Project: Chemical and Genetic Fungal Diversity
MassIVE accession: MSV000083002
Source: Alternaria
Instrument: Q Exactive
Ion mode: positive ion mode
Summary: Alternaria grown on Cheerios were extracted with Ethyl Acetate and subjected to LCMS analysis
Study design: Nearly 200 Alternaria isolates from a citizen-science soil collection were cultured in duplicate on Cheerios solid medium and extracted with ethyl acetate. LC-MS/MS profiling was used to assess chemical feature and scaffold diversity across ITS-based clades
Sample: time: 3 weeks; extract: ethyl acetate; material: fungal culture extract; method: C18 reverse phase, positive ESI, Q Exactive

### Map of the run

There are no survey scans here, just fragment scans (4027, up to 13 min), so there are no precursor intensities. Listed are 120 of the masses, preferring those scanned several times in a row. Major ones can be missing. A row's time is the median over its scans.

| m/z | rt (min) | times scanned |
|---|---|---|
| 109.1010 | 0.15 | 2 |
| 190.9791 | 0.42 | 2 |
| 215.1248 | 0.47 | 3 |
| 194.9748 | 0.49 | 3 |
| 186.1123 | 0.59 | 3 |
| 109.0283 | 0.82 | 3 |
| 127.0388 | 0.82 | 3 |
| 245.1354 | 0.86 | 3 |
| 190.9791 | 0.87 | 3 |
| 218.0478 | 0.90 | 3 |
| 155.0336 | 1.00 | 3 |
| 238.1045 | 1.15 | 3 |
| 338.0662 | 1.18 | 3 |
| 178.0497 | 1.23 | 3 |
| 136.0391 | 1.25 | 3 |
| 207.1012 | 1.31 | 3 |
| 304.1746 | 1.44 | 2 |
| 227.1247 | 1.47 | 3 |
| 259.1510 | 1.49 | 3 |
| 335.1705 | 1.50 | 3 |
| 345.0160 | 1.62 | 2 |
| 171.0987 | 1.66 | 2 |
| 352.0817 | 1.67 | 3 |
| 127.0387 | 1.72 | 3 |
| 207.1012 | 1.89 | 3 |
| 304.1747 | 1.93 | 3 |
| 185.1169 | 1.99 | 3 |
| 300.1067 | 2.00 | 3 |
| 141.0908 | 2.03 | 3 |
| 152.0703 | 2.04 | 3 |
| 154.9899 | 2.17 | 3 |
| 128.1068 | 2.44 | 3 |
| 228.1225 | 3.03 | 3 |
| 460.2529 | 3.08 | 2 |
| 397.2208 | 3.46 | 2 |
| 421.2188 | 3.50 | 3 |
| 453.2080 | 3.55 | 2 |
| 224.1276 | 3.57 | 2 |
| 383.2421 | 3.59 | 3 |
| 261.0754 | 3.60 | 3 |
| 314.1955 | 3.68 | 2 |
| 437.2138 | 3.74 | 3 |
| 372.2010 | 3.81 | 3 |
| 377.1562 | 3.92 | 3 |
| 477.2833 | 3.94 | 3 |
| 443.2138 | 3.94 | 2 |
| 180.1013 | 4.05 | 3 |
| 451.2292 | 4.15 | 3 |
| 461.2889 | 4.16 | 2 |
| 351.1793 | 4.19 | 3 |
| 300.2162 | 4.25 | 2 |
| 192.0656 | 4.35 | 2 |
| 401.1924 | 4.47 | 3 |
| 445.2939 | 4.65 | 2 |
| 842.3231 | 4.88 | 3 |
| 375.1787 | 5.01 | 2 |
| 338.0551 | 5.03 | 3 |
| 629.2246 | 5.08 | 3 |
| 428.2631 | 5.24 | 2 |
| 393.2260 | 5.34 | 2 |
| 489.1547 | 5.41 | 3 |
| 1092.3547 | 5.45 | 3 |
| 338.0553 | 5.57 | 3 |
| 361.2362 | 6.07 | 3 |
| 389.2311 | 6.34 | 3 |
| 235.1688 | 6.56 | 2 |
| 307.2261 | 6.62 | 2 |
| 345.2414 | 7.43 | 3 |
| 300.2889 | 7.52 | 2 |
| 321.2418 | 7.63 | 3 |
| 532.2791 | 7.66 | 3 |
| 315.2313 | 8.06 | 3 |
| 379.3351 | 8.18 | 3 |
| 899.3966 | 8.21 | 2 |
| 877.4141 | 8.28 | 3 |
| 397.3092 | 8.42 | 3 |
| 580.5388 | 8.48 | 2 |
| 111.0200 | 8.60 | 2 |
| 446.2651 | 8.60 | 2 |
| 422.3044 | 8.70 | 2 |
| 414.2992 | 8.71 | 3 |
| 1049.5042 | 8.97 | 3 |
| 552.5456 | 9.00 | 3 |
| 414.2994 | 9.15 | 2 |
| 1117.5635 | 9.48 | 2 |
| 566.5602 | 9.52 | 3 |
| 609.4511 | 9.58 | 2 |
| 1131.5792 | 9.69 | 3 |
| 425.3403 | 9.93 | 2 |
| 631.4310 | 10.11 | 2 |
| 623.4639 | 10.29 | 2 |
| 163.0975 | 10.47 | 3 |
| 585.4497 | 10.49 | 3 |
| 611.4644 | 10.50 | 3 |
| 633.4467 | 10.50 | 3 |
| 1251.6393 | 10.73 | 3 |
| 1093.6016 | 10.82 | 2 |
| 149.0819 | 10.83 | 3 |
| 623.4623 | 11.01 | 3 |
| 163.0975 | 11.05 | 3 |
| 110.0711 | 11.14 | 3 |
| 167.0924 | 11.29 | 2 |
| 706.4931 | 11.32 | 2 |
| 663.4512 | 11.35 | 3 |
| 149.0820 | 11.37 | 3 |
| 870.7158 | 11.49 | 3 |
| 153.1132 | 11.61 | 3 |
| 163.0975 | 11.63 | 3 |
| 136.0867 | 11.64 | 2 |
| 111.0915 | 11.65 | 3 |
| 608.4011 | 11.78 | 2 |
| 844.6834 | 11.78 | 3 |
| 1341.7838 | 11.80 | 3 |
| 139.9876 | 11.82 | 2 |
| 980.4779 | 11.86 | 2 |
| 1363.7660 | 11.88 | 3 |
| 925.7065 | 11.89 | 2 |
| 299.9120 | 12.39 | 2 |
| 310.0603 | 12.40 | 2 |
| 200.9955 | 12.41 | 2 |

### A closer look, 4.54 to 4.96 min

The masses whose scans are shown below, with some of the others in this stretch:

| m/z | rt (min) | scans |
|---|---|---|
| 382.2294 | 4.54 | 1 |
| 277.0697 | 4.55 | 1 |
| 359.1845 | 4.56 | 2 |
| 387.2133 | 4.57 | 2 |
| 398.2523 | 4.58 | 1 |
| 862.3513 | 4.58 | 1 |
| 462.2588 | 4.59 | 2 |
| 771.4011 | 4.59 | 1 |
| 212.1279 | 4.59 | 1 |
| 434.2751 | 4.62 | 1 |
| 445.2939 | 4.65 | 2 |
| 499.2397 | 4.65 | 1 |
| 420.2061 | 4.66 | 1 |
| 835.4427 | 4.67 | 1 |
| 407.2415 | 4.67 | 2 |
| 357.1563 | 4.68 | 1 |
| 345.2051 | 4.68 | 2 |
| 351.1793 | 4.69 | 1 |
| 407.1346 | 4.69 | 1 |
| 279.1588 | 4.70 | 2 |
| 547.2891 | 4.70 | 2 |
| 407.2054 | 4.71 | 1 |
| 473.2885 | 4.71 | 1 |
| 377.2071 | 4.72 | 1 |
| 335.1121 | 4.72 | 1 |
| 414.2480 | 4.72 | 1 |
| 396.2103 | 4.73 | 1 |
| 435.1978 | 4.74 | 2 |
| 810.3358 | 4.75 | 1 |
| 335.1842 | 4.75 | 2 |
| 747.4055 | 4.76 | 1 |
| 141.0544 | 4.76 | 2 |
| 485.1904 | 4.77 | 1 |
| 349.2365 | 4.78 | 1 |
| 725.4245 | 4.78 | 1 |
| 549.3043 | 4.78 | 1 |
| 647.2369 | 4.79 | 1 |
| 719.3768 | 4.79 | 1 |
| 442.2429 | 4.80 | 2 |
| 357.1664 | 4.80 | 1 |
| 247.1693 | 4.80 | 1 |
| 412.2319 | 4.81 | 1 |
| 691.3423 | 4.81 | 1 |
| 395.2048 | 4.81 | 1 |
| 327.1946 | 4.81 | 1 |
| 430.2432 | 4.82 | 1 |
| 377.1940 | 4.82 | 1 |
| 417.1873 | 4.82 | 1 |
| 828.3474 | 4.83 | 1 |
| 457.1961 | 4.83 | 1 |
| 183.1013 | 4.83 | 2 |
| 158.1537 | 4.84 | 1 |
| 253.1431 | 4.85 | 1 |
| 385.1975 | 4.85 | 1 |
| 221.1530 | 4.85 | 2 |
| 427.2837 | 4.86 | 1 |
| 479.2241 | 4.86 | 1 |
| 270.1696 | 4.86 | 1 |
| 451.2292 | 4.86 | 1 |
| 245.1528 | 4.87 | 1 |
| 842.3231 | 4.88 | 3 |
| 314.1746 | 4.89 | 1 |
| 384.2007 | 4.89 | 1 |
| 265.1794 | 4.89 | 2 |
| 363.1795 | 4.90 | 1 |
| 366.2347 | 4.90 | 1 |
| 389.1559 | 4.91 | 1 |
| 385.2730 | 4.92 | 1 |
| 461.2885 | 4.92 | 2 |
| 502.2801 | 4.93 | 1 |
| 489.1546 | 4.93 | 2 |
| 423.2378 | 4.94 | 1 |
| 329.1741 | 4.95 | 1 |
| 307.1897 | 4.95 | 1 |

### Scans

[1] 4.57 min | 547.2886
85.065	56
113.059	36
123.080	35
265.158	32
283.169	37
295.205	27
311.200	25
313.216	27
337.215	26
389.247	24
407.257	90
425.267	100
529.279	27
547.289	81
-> Assigned product ions: 425.267 C27H37O4+, 407.257 C27H35O3+, 85.065 C5H9O+. Ion formula probably C30H43O9+. Confidence 0.59.

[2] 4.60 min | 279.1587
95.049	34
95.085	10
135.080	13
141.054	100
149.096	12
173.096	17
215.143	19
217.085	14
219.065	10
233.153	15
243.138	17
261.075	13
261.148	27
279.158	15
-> Fragments: 261.148 C16H21O3+, 141.054 C7H9O3+, 95.049 C6H7O+. The ion is C16H23O4+. Confidence 1.00.

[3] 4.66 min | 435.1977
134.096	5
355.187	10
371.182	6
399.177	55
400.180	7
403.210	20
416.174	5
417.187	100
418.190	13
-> Peaks explained: 417.187 C21H30NaO7+, 371.182 C20H28NaO5+, 355.187 C20H28NaO4+. Ion C21H32NaO8+, likely [M+Na]+ of C21H32O8; structure open. Confidence 0.96.

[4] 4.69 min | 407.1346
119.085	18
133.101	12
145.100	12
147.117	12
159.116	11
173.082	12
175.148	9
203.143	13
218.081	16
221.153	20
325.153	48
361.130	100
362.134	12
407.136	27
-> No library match. Ranked ion formulas (unconfirmed): C20H24ClN2O5+ 0.15. Losses from the precursor: CH2O2 to 361.130. Fragments with one fitting formula: 173.082 C9H9N4+, 159.116 C12H15+, 147.117 C11H15+, 133.101 C10H13+, 119.085 C9H11+.

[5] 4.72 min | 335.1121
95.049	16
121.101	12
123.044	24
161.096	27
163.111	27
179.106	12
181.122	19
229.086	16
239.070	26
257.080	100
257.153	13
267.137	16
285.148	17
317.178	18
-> Assigned ions: 257.080 C15H13O4+, 239.070 C15H11O3+, 163.111 C11H15O+, 161.096 C11H13O+. Ion C17H19O7+, likely [M+H]+ of C17H18O7; structure open. Confidence 0.94.

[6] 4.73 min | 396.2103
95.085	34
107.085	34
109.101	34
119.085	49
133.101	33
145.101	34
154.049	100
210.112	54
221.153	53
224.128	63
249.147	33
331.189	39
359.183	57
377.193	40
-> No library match. No formula scored well. Fragments with one fitting formula: 154.049 C7H8NO3+, 145.101 C11H13+, 119.085 C9H11+, 109.101 C8H13+, 95.085 C7H11+.

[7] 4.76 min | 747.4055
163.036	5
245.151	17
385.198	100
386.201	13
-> Fragment formulas: 385.198 C21H30NaO5+, 245.151 C14H22NaO2+, 163.036 C7H8NaO3+. The ion is C42H60NaO10+. Confidence 0.97. Class: Naphthopyrans.

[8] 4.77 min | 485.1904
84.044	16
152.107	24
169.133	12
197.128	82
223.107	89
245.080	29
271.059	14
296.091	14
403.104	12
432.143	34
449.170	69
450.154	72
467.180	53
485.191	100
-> Peaks explained: 467.180 C25H27N2O7+, 450.154 C25H24NO7+, 449.170 C25H25N2O6+, 432.143 C25H22NO6+, 223.107 C11H15N2O3+, 197.128 C10H17N2O2+. The ion is C25H29N2O8+. Confidence 0.96.

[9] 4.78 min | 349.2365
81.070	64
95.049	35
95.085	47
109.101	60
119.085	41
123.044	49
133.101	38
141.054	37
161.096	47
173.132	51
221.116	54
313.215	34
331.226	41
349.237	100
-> Fragment formulas: 109.101 C8H13+, 81.070 C6H9+. Ion C21H33O4+, likely [M+H]+ of C21H32O4; structure open. Confidence 0.77.

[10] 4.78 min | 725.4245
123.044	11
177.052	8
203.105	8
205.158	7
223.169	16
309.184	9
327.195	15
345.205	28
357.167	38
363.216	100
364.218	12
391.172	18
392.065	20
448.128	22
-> Fragment formulas: 363.216 C21H31O5+, 345.205 C21H29O4+, 223.169 C14H23O2+. The ion is C42H61O10+. Confidence 0.92.

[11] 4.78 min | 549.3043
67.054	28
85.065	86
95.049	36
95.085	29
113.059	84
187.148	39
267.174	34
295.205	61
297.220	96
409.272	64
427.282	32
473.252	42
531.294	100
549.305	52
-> Assigned product ions: 531.294 C30H43O8+, 297.220 C21H29O+, 113.059 C6H9O2+, 85.065 C5H9O+. The ion is C30H45O9+. Confidence 0.94. Class: Steroids and steroid derivatives.

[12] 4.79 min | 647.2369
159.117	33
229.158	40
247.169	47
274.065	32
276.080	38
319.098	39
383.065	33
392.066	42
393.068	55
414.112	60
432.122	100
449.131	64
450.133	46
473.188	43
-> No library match. Ranked ion formulas (unconfirmed): C30H39N4O10S+ 0.20. Fragments with one fitting formula: 159.117 C12H15+.

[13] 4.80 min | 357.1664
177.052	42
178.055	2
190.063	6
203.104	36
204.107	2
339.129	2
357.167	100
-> Assigned product ions: 203.104 C11H16NaO2+, 177.052 C8H10NaO3+. Ion C19H26NaO5+, likely [M+Na]+ of C19H26O5; structure open. Confidence 0.92.

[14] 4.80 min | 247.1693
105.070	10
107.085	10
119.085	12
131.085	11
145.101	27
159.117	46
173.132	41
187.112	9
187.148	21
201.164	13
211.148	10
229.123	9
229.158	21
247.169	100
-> Peaks explained: 173.132 C13H17+, 159.117 C12H15+. The ion is C16H23O2+. Confidence 1.00.

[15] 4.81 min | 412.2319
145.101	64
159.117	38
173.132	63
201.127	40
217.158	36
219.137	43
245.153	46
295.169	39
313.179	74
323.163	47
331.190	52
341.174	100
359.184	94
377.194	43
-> Peaks explained: 359.184 C21H27O5+, 341.174 C21H25O4+, 331.190 C20H27O4+, 313.179 C20H25O3+, 173.132 C13H17+, 145.101 C11H13+. The ion is C21H34NO7+. Confidence 1.00.

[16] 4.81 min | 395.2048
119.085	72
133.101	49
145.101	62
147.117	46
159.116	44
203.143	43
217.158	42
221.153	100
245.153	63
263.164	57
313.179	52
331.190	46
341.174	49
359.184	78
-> Ion formula probably C21H31O7+. This ion alone may not settle the call. Confidence 0.80.

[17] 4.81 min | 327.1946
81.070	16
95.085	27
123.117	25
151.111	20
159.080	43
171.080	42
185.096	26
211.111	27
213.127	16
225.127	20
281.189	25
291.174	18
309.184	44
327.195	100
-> Assigned product ions: 309.184 C21H25O2+, 171.080 C12H11O+, 159.080 C11H11O+. The ion is C21H27O3+. Confidence 1.00.

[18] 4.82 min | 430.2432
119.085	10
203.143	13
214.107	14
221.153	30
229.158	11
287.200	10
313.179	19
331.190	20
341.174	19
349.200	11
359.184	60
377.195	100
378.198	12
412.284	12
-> Appears at about the same time as scan 3, and together they fit one molecule, C21H32O8, as [M+Na]+ there and [M+NH4]+ here. So this ion is probably C21H36NO8+.

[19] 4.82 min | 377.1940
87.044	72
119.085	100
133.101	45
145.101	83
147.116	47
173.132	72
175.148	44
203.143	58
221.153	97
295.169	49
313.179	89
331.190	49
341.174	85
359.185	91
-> Assigned ions: 221.153 C14H21O2+, 119.085 C9H11+. The ion is C21H29O6+. Confidence 1.00.

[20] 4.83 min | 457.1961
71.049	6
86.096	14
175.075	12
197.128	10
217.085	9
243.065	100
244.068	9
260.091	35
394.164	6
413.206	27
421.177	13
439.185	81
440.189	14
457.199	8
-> Assigned ions: 439.185 C24H27N2O6+, 260.091 C14H14NO4+, 243.065 C14H11O4+. Ion formula probably C24H29N2O7+. Confidence 0.78.

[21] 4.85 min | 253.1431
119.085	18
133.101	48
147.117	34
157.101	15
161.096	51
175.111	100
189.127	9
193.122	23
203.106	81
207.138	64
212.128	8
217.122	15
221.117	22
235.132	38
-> Assigned product ions: 203.106 C13H15O2+, 175.111 C12H15O+. The ion is C14H21O4+. Confidence 1.00.

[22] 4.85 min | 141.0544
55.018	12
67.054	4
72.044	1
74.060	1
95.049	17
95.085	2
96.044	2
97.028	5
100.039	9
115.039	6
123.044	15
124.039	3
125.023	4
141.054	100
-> Fragment formulas: 123.044 C7H7O2+, 95.049 C6H7O+, 55.018 C3H3O+. Ion C7H9O3+, likely [M+H]+ of C7H8O3; structure open. Confidence 0.95.

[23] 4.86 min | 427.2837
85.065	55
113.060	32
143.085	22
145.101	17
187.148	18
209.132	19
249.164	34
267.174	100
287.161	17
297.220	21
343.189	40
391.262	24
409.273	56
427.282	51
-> Fragment formulas: 409.273 C27H37O3+, 343.189 C21H27O4+, 267.174 C19H23O+, 249.164 C19H21+, 113.060 C6H9O2+, 85.065 C5H9O+. The ion is C27H39O4+. Confidence 0.99. Class: Steroids and steroid derivatives.

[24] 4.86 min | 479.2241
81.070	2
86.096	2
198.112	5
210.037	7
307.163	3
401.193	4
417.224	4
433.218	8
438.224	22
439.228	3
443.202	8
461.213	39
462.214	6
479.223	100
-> Ion C23H36NaO9+, likely [M+Na]+ of C23H36O9; structure open. Confidence 0.91.

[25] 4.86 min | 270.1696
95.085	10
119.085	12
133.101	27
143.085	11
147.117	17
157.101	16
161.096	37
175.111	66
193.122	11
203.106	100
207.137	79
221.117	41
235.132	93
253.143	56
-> Fragment formulas: 235.132 C14H19O3+, 207.137 C13H19O2+, 203.106 C13H15O2+, 175.111 C12H15O+. The ion is C14H24NO4+. Confidence 1.00.

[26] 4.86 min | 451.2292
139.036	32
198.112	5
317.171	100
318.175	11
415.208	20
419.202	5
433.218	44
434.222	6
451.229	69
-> Fragment formulas: 433.218 C22H34NaO7+, 317.171 C17H26NaO4+. Ion C22H36NaO8+, likely [M+Na]+ of C22H36O8; structure open. Confidence 0.91.

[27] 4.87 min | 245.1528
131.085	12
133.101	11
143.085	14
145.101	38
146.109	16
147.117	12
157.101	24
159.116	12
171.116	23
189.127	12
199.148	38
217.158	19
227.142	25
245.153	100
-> Fragments: 227.142 C16H19O+, 199.148 C15H19+, 157.101 C12H13+, 145.101 C11H13+. The ion is C16H21O2+. Confidence 1.00.

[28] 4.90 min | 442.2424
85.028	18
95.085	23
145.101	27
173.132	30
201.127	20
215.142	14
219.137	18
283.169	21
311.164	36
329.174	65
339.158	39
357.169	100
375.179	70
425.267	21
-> Fragment formulas: 375.179 C21H27O6+, 357.169 C21H25O5+, 339.158 C21H23O4+, 329.174 C20H25O4+. Ion C22H36NO8+, likely [M+NH4]+ of C22H32O8; structure open. Confidence 0.94.
Structure candidates for C22H32O8 [M+NH4]+, most likely first:
Phoxalone, COC1C(O)C(O)C2OC1(O)CCC(=O)OC(c1ccccc1)C(O)C(C)CC2C (0.20)
none of these (0.80)

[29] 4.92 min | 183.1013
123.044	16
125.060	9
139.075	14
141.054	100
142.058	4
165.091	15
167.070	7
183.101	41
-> Fragments: 141.054 C7H9O3+, 123.044 C7H7O2+. Ion C10H15O3+, likely [M+H]+ of C10H14O3; structure open. Confidence 0.95.
Structure candidates for C10H14O3 [M+H]+, most likely first:
CC1CCC2=C(CC(O)CC2=O)O1 (in silico) (0.06)
CC1CCC2=C(O1)C(O)CCC2=O (in silico) (0.06)
CC(C)C1CC2=C(OCCO2)C1=O (0.03)
Phomopone A, CC1CCC2=C(CCC(O)C2=O)O1 (0.03)
CC1CC(O)C2=C(CCCC2=O)O1 (in silico) (0.03)
none of these (0.79)

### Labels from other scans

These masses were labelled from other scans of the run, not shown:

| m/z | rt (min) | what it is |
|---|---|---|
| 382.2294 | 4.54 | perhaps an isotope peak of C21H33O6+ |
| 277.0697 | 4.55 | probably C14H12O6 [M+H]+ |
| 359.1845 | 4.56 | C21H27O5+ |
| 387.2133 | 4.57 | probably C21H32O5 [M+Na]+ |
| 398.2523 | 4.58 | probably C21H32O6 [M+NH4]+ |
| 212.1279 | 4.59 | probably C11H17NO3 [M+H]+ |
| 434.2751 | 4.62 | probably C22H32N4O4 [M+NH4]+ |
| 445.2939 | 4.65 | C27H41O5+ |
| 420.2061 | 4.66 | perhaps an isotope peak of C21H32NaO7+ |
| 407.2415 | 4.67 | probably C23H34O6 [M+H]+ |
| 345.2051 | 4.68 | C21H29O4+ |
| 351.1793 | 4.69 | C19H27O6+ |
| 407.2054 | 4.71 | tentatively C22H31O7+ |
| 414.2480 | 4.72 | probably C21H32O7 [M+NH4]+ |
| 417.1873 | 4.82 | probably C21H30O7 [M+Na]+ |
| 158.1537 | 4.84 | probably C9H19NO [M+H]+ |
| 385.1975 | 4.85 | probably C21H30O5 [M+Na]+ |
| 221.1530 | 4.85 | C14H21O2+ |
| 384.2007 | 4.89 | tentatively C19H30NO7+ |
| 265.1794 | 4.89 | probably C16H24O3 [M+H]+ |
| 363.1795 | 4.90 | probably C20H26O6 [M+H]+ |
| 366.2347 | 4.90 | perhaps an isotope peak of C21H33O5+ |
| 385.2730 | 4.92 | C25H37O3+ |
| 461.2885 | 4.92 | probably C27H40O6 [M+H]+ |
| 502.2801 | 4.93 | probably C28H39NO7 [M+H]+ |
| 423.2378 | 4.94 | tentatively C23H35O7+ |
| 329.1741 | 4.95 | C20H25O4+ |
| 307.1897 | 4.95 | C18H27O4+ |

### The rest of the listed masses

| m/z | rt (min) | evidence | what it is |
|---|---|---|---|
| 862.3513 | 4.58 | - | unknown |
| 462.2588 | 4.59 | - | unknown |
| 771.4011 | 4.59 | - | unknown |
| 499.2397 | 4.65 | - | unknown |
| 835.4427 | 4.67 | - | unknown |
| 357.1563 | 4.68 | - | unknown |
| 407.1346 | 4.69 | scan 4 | unknown |
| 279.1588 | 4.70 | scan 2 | C16H23O4+ |
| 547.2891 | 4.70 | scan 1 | tentatively C30H43O9+ |
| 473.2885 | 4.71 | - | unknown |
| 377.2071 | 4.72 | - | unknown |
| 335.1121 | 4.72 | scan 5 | probably C17H18O7 [M+H]+ |
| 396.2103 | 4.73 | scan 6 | unknown |
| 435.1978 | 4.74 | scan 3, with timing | probably [M+Na]+ of the molecule that gives 430.2432 (C21H32O8) |
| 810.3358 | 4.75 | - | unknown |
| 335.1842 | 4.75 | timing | probably [M+H]+ of the molecule that gives 357.1664 (C19H26O5) |
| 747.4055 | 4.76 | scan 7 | C42H60NaO10+ |
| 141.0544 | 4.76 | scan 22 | probably C7H8O3 [M+H]+ |
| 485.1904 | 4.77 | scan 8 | C25H29N2O8+ |
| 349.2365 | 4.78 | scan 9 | probably C21H32O4 [M+H]+ |
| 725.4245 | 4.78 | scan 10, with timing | probably [2M+H]+ of the molecule that gives 385.1975 (C21H30O5) |
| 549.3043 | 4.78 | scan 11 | C30H45O9+ |
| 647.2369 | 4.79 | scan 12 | unknown |
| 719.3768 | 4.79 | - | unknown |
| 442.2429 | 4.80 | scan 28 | probably C22H32O8 [M+NH4]+ |
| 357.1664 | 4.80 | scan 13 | probably C19H26O5 [M+Na]+ |
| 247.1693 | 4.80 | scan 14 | C16H23O2+ |
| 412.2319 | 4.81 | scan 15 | C21H34NO7+ |
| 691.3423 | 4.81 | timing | probably [2M+Na]+ of the molecule that gives 357.1664 (C19H26O5) |
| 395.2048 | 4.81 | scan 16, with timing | probably [M+H-H2O]+ of the molecule that gives 430.2432 (C21H32O8) |
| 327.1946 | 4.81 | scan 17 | C21H27O3+ |
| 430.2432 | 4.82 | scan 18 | probably C21H32O8 [M+NH4]+ |
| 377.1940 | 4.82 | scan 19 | C21H29O6+ |
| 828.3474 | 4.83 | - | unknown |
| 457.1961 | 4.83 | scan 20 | tentatively C24H29N2O7+ |
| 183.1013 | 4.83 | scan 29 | probably C10H14O3 [M+H]+ |
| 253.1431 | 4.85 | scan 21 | C14H21O4+ |
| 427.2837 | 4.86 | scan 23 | C27H39O4+ |
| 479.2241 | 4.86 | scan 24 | probably C23H36O9 [M+Na]+ |
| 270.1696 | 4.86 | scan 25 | C14H24NO4+ |
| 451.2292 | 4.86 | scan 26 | probably C22H36O8 [M+Na]+ |
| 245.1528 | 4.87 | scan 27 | C16H21O2+ |
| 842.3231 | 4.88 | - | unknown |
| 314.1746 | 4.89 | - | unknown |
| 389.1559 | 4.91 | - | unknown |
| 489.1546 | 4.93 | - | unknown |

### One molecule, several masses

- At 4.80 min, 3 masses probably come from one molecule, C19H26O5: 357.1664 [M+Na]+, 335.1842 [M+H]+ and 691.3423 [2M+Na]+.
- At 4.82 min, 3 masses probably come from one molecule, C21H32O8: 430.2432 [M+NH4]+, 435.1978 [M+Na]+ and 395.2048 [M+H-H2O]+.
- At 4.85 min, 2 masses probably come from one molecule, C21H30O5: 385.1975 [M+Na]+ and 725.4245 [2M+H]+.